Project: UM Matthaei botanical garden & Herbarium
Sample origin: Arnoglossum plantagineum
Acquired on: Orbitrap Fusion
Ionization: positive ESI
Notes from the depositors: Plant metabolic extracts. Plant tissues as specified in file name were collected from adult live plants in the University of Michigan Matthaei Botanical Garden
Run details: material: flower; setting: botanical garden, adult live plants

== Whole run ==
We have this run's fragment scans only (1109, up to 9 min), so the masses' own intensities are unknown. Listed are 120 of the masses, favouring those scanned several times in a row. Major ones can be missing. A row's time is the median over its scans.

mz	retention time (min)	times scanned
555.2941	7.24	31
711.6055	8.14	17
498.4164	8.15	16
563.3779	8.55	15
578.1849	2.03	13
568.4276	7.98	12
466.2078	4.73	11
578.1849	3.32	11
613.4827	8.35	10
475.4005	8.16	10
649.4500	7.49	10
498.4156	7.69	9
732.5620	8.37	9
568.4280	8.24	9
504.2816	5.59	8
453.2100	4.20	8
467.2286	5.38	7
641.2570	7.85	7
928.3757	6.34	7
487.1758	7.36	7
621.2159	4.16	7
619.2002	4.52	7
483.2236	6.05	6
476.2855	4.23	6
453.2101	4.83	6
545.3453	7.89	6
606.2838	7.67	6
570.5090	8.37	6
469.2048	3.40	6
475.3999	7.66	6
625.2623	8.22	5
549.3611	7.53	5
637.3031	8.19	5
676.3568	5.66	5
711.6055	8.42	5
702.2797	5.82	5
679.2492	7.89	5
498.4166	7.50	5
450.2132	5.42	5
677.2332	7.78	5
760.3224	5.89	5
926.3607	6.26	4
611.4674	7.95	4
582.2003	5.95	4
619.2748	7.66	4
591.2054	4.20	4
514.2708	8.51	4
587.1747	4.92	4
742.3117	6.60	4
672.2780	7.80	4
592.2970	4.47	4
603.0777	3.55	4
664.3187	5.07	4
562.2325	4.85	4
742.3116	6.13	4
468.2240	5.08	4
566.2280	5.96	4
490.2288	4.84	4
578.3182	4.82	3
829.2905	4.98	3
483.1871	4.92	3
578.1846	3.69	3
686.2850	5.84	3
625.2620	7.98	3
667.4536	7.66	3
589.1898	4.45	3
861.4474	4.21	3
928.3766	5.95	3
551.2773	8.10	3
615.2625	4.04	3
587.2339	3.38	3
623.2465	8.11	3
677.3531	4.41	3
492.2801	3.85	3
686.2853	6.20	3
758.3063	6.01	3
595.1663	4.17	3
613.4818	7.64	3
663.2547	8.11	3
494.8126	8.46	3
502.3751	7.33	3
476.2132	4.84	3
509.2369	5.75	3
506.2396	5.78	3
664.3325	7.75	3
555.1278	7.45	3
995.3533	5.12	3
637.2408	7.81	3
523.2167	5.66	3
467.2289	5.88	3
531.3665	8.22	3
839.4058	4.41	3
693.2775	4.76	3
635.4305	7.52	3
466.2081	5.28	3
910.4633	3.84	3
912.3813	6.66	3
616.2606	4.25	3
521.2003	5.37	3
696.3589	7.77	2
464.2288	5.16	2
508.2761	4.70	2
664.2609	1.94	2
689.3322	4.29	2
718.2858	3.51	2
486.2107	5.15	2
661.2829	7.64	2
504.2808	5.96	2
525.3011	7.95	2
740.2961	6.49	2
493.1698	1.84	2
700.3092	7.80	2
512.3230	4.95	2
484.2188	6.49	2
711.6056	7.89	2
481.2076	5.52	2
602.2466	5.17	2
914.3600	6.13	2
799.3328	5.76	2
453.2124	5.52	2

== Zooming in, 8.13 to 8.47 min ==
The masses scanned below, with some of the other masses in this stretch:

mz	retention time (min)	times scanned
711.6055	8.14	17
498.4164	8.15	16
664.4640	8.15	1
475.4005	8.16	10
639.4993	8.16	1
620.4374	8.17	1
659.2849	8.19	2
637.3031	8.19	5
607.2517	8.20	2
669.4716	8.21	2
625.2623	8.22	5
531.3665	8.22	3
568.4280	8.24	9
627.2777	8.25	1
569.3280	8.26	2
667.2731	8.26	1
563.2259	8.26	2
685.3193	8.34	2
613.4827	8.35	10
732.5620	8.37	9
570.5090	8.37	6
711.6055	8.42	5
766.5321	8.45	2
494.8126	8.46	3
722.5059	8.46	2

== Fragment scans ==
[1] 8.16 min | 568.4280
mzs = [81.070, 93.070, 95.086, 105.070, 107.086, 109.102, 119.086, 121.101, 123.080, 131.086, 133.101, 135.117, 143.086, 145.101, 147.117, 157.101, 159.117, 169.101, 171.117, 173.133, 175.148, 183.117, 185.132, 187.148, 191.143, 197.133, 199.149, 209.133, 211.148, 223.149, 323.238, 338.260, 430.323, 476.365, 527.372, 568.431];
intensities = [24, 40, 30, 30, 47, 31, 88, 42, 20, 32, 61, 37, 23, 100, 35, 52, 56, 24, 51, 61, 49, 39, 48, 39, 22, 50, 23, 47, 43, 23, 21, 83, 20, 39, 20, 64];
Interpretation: Small ions: 173.133 C13H17+, 159.117 C12H15+, 145.101 C11H13+, 133.101 C10H13+, 119.086 C9H11+. Ranked ion formulas (unconfirmed): C36H59NO2P+, score 0.13. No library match.

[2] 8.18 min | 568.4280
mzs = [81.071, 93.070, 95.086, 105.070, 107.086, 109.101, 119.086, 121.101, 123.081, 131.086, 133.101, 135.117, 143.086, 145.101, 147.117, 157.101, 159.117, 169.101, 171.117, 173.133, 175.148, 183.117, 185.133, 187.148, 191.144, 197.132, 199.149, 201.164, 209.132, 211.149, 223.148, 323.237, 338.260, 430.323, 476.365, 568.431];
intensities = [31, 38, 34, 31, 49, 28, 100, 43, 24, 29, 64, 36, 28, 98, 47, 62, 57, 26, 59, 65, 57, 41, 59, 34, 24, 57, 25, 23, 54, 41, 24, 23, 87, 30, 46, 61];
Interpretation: Small ions: 173.133 C13H17+, 157.101 C12H13+, 145.101 C11H13+, 133.101 C10H13+, 119.086 C9H11+. Ranked ion formulas (unconfirmed): C36H59NO2P+, score 0.13. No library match.

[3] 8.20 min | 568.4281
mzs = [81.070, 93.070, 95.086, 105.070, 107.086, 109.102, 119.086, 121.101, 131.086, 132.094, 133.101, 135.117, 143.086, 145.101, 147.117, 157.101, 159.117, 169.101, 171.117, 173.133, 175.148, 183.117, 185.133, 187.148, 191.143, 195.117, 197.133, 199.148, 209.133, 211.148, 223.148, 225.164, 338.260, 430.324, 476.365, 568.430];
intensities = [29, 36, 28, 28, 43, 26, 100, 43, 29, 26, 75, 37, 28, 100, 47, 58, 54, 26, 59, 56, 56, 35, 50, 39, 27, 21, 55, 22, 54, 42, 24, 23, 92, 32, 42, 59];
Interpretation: Small ions: 171.117 C13H15+, 157.101 C12H13+, 145.101 C11H13+, 133.101 C10H13+, 119.086 C9H11+. Ranked ion formulas (unconfirmed): C36H59NO2P+, score 0.13. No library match.

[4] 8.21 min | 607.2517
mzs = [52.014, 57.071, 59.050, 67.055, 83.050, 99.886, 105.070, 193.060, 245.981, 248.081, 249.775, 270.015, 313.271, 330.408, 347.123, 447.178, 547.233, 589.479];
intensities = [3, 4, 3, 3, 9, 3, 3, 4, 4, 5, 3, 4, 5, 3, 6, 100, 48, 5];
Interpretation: Mass differences fit C2H4O2 to 547.233. Best ion formula, uncertain: C32H40NaO10+. Confidence 0.61.

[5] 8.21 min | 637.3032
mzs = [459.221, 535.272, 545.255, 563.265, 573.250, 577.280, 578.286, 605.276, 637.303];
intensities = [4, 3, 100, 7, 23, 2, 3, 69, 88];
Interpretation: Likely formula C37H40N4O6 ([M+H]+, ion C37H41N4O6+). Confidence 0.98.
Candidates for C37H40N4O6 [M+H]+, with the chance of each:
- C=Cc1c(C)c2cc3nc(c(CC(=O)OC)c4nc(cc5[nH]c(cc1[nH]2)c(C)c5CC)C(C)=C4C(=O)OC)C(=CCC(=O)OC)C3C 26%
- C=Cc1c(C)c2cc3nc(c(CCC(=O)OC)c4nc(cc5[nH]c(cc1[nH]2)c(C)c5CC)C(C)=C4C(=O)OC)C(CCC(=O)O)=C3C 3%
- other 71%

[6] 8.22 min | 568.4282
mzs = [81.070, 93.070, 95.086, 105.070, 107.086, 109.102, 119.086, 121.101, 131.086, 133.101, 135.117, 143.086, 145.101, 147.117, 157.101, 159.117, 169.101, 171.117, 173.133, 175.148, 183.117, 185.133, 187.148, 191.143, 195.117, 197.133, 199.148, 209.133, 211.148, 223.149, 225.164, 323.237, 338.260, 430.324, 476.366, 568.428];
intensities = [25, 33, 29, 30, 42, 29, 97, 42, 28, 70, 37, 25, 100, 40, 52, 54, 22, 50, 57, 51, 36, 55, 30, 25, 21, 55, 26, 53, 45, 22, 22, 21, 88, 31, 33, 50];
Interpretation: Small ions: 173.133 C13H17+, 159.117 C12H15+, 145.101 C11H13+, 133.101 C10H13+, 119.086 C9H11+. Ranked ion formulas (unconfirmed): C36H59NO2P+, score 0.12. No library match.

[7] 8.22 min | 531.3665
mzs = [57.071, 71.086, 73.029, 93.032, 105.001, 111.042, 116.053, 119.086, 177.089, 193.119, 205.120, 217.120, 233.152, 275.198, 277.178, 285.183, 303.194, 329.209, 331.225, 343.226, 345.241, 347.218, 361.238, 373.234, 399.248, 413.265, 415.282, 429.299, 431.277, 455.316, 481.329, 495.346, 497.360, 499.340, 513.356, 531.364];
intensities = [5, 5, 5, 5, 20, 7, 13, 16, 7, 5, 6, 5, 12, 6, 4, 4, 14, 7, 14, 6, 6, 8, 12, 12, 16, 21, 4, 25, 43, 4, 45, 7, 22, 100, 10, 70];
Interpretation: Likely formula C30H52O6 ([M+Na]+, ion C30H52NaO6+). Confidence 0.94.

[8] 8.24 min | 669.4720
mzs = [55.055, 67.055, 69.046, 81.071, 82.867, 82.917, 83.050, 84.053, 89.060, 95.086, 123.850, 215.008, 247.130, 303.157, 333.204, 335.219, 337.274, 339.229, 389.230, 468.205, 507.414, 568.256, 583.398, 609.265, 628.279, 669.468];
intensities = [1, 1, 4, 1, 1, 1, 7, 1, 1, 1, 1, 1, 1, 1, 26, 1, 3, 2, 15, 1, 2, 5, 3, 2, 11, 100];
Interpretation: Small ions: 95.086 C7H11+, 89.060 C4H9O2+, 83.050 C5H7O+, 69.046 C3H5N2+, 55.055 C4H7+. Formula: undetermined. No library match.

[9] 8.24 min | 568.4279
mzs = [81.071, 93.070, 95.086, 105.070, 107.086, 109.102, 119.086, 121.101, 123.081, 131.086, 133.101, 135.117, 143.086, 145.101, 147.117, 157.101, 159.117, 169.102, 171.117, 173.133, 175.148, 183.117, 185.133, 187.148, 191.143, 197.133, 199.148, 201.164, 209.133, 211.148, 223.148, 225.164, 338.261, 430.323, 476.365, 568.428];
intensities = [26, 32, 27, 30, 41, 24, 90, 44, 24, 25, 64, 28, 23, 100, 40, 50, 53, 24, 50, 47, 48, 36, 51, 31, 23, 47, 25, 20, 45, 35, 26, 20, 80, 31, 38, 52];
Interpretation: Small ions: 159.117 C12H15+, 157.101 C12H13+, 145.101 C11H13+, 133.101 C10H13+, 119.086 C9H11+. Ranked ion formulas (unconfirmed): C36H59NO2P+, score 0.13. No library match.

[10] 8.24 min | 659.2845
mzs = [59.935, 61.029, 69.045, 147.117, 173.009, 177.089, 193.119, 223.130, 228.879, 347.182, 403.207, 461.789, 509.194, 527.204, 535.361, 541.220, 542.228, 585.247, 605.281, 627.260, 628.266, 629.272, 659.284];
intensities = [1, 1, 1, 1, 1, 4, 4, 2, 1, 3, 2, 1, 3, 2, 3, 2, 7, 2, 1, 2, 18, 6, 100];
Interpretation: Elutes with scan 5, and together they fit one molecule, C37H40N4O6, as [M+H]+ there and [M+Na]+ here. That would make the ion C37H40N4NaO6+.

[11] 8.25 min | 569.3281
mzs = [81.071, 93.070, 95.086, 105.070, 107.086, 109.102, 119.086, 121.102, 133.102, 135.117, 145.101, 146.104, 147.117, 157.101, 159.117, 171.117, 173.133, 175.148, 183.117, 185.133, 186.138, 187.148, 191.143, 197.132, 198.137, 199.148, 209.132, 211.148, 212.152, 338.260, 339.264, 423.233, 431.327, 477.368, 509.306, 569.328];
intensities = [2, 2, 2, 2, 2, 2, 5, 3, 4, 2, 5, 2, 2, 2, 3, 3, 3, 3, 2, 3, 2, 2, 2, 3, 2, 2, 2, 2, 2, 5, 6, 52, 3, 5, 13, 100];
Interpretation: Mass differences fit C2H4O2 to 509.306. Small ions: 171.117 C13H15+, 159.117 C12H15+, 145.101 C11H13+, 133.102 C10H13+, 119.086 C9H11+. Ranked ion formulas (unconfirmed): C25H49N2O12+, score 0.19. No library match.

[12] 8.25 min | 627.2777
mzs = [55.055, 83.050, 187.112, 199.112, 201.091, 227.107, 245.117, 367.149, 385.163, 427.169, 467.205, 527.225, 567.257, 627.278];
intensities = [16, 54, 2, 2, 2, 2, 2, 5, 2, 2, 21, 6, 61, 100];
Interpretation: Mass differences fit C2H4O2 to 567.257. Best ion formula, uncertain: C32H44NaO11+. Confidence 0.71.

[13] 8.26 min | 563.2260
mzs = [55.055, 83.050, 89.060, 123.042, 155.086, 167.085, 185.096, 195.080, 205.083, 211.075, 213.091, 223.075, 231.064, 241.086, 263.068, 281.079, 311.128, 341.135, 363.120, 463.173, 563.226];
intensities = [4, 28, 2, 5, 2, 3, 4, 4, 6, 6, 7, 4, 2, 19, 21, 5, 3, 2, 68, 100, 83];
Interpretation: Likely formula C30H36O9 ([M+Na]+, ion C30H36NaO9+). Confidence 0.97.

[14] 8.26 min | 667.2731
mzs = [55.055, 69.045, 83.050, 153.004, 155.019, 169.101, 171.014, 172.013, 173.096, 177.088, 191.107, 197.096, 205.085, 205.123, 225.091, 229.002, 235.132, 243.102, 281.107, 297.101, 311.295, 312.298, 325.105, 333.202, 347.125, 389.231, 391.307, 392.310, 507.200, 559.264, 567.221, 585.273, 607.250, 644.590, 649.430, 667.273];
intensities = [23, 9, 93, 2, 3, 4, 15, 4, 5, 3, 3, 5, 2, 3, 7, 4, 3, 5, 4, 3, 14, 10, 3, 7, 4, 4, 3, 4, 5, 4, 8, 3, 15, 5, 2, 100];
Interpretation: Small ions: 83.050 C5H7O+, 69.045 C3H5N2+, 55.055 C4H7+. Formula: undetermined. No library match.

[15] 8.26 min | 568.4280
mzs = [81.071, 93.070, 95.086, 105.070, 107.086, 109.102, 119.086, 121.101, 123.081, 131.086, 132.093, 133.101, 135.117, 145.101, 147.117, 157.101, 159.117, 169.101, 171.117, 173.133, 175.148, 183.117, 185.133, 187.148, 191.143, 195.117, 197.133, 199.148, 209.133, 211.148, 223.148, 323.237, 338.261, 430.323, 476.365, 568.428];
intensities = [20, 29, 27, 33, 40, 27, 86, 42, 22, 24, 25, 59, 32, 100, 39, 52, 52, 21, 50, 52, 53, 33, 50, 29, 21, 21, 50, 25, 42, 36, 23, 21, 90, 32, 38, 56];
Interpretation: Small ions: 173.133 C13H17+, 157.101 C12H13+, 145.101 C11H13+, 133.101 C10H13+, 119.086 C9H11+. Ranked ion formulas (unconfirmed): C36H59NO2P+, score 0.14. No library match.

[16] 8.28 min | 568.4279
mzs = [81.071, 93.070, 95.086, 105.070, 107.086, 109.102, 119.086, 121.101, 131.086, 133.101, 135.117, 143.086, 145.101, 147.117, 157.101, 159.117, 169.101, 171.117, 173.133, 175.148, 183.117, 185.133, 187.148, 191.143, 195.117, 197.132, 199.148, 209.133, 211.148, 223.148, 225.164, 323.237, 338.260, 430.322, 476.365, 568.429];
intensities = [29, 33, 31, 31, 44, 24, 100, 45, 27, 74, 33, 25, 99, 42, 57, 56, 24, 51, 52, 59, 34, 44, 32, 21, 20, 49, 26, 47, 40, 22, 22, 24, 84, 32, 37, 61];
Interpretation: Small ions: 159.117 C12H15+, 157.101 C12H13+, 145.101 C11H13+, 133.101 C10H13+, 119.086 C9H11+. Ranked ion formulas (unconfirmed): C36H59NO2P+, score 0.14. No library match.

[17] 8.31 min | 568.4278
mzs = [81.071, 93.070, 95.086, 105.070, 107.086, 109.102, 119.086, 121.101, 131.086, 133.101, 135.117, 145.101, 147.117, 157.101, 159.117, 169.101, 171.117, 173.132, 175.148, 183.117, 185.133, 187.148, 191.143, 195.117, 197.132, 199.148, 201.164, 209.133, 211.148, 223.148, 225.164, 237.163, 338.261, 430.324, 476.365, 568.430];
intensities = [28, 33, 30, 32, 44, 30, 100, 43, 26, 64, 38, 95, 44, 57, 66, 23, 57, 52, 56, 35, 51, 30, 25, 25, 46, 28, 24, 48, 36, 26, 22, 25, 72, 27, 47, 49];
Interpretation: Small ions: 159.117 C12H15+, 157.101 C12H13+, 145.101 C11H13+, 133.101 C10H13+, 119.086 C9H11+. Ranked ion formulas (unconfirmed): C36H59NO2P+, score 0.13. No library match.

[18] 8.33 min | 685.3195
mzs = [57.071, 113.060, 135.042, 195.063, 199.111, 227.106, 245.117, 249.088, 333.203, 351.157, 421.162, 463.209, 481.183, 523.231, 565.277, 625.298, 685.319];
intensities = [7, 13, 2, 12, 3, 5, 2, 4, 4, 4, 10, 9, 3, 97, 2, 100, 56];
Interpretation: Likely formula C35H50O12 ([M+Na]+, ion C35H50NaO12+). Confidence 0.99. Likely class: Prenol lipids.
Candidates for C35H50O12 [M+Na]+, with the chance of each:
- C=C1C(OC(=O)C(C)CC)C(OC(=O)C=C(C)C(C)OC(C)=O)C(C2(C)CO2)C2C(C(C)OC(C)=O)C(=O)C(OC(=O)C(C)CC)C12 (in silico) 8%
- C=C1C(OC(=O)C=C(C)C(C)OC(C)=O)C(OC(=O)C(C)CC)C(C2(C)CO2)C2C(C(C)OC(C)=O)C(=O)C(OC(=O)C(C)CC)C12 (in silico) 5%
- other 87%

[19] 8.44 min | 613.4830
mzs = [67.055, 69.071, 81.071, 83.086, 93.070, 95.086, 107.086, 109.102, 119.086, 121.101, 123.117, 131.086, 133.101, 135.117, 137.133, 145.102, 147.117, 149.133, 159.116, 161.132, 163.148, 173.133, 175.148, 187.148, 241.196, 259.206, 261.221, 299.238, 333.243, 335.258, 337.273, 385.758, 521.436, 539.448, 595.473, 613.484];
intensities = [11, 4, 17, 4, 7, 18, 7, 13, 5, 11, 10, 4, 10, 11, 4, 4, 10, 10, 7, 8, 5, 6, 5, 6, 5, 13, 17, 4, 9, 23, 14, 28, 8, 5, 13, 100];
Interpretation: Mass differences fit H2O to 595.473. Ion formula C39H65O5+; adduct and structure open. Confidence 0.91.

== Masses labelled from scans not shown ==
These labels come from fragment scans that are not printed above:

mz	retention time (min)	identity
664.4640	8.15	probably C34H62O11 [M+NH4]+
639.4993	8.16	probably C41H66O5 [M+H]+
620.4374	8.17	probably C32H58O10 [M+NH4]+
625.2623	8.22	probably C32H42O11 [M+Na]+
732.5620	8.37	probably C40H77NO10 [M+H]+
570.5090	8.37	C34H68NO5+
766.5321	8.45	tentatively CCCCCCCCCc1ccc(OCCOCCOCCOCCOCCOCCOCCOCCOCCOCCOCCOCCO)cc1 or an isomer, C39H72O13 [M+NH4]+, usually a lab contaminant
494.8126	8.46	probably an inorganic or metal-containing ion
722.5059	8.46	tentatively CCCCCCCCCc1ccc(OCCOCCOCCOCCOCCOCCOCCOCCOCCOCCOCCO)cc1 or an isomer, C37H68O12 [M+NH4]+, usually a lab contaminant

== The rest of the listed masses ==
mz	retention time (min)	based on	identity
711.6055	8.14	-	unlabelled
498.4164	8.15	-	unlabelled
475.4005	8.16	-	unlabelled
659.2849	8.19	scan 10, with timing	probably [M+Na]+ of the molecule that gives 637.3031 (C37H40N4O6)
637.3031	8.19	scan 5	probably C37H40N4O6 [M+H]+
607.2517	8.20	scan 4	tentatively C32H40NaO10+
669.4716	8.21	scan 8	unlabelled
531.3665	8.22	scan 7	probably C30H52O6 [M+Na]+
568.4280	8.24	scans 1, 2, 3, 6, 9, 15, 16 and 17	unlabelled
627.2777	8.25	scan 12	tentatively C32H44NaO11+
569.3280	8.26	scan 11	unlabelled
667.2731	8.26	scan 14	unlabelled
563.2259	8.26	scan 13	probably C30H36O9 [M+Na]+
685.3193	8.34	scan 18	probably C35H50O12 [M+Na]+
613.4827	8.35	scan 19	C39H65O5+
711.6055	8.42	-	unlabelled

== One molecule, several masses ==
- At 8.19 min, 2 masses probably come from one molecule, C37H40N4O6: 637.3031 [M+H]+ and 659.2849 [M+Na]+.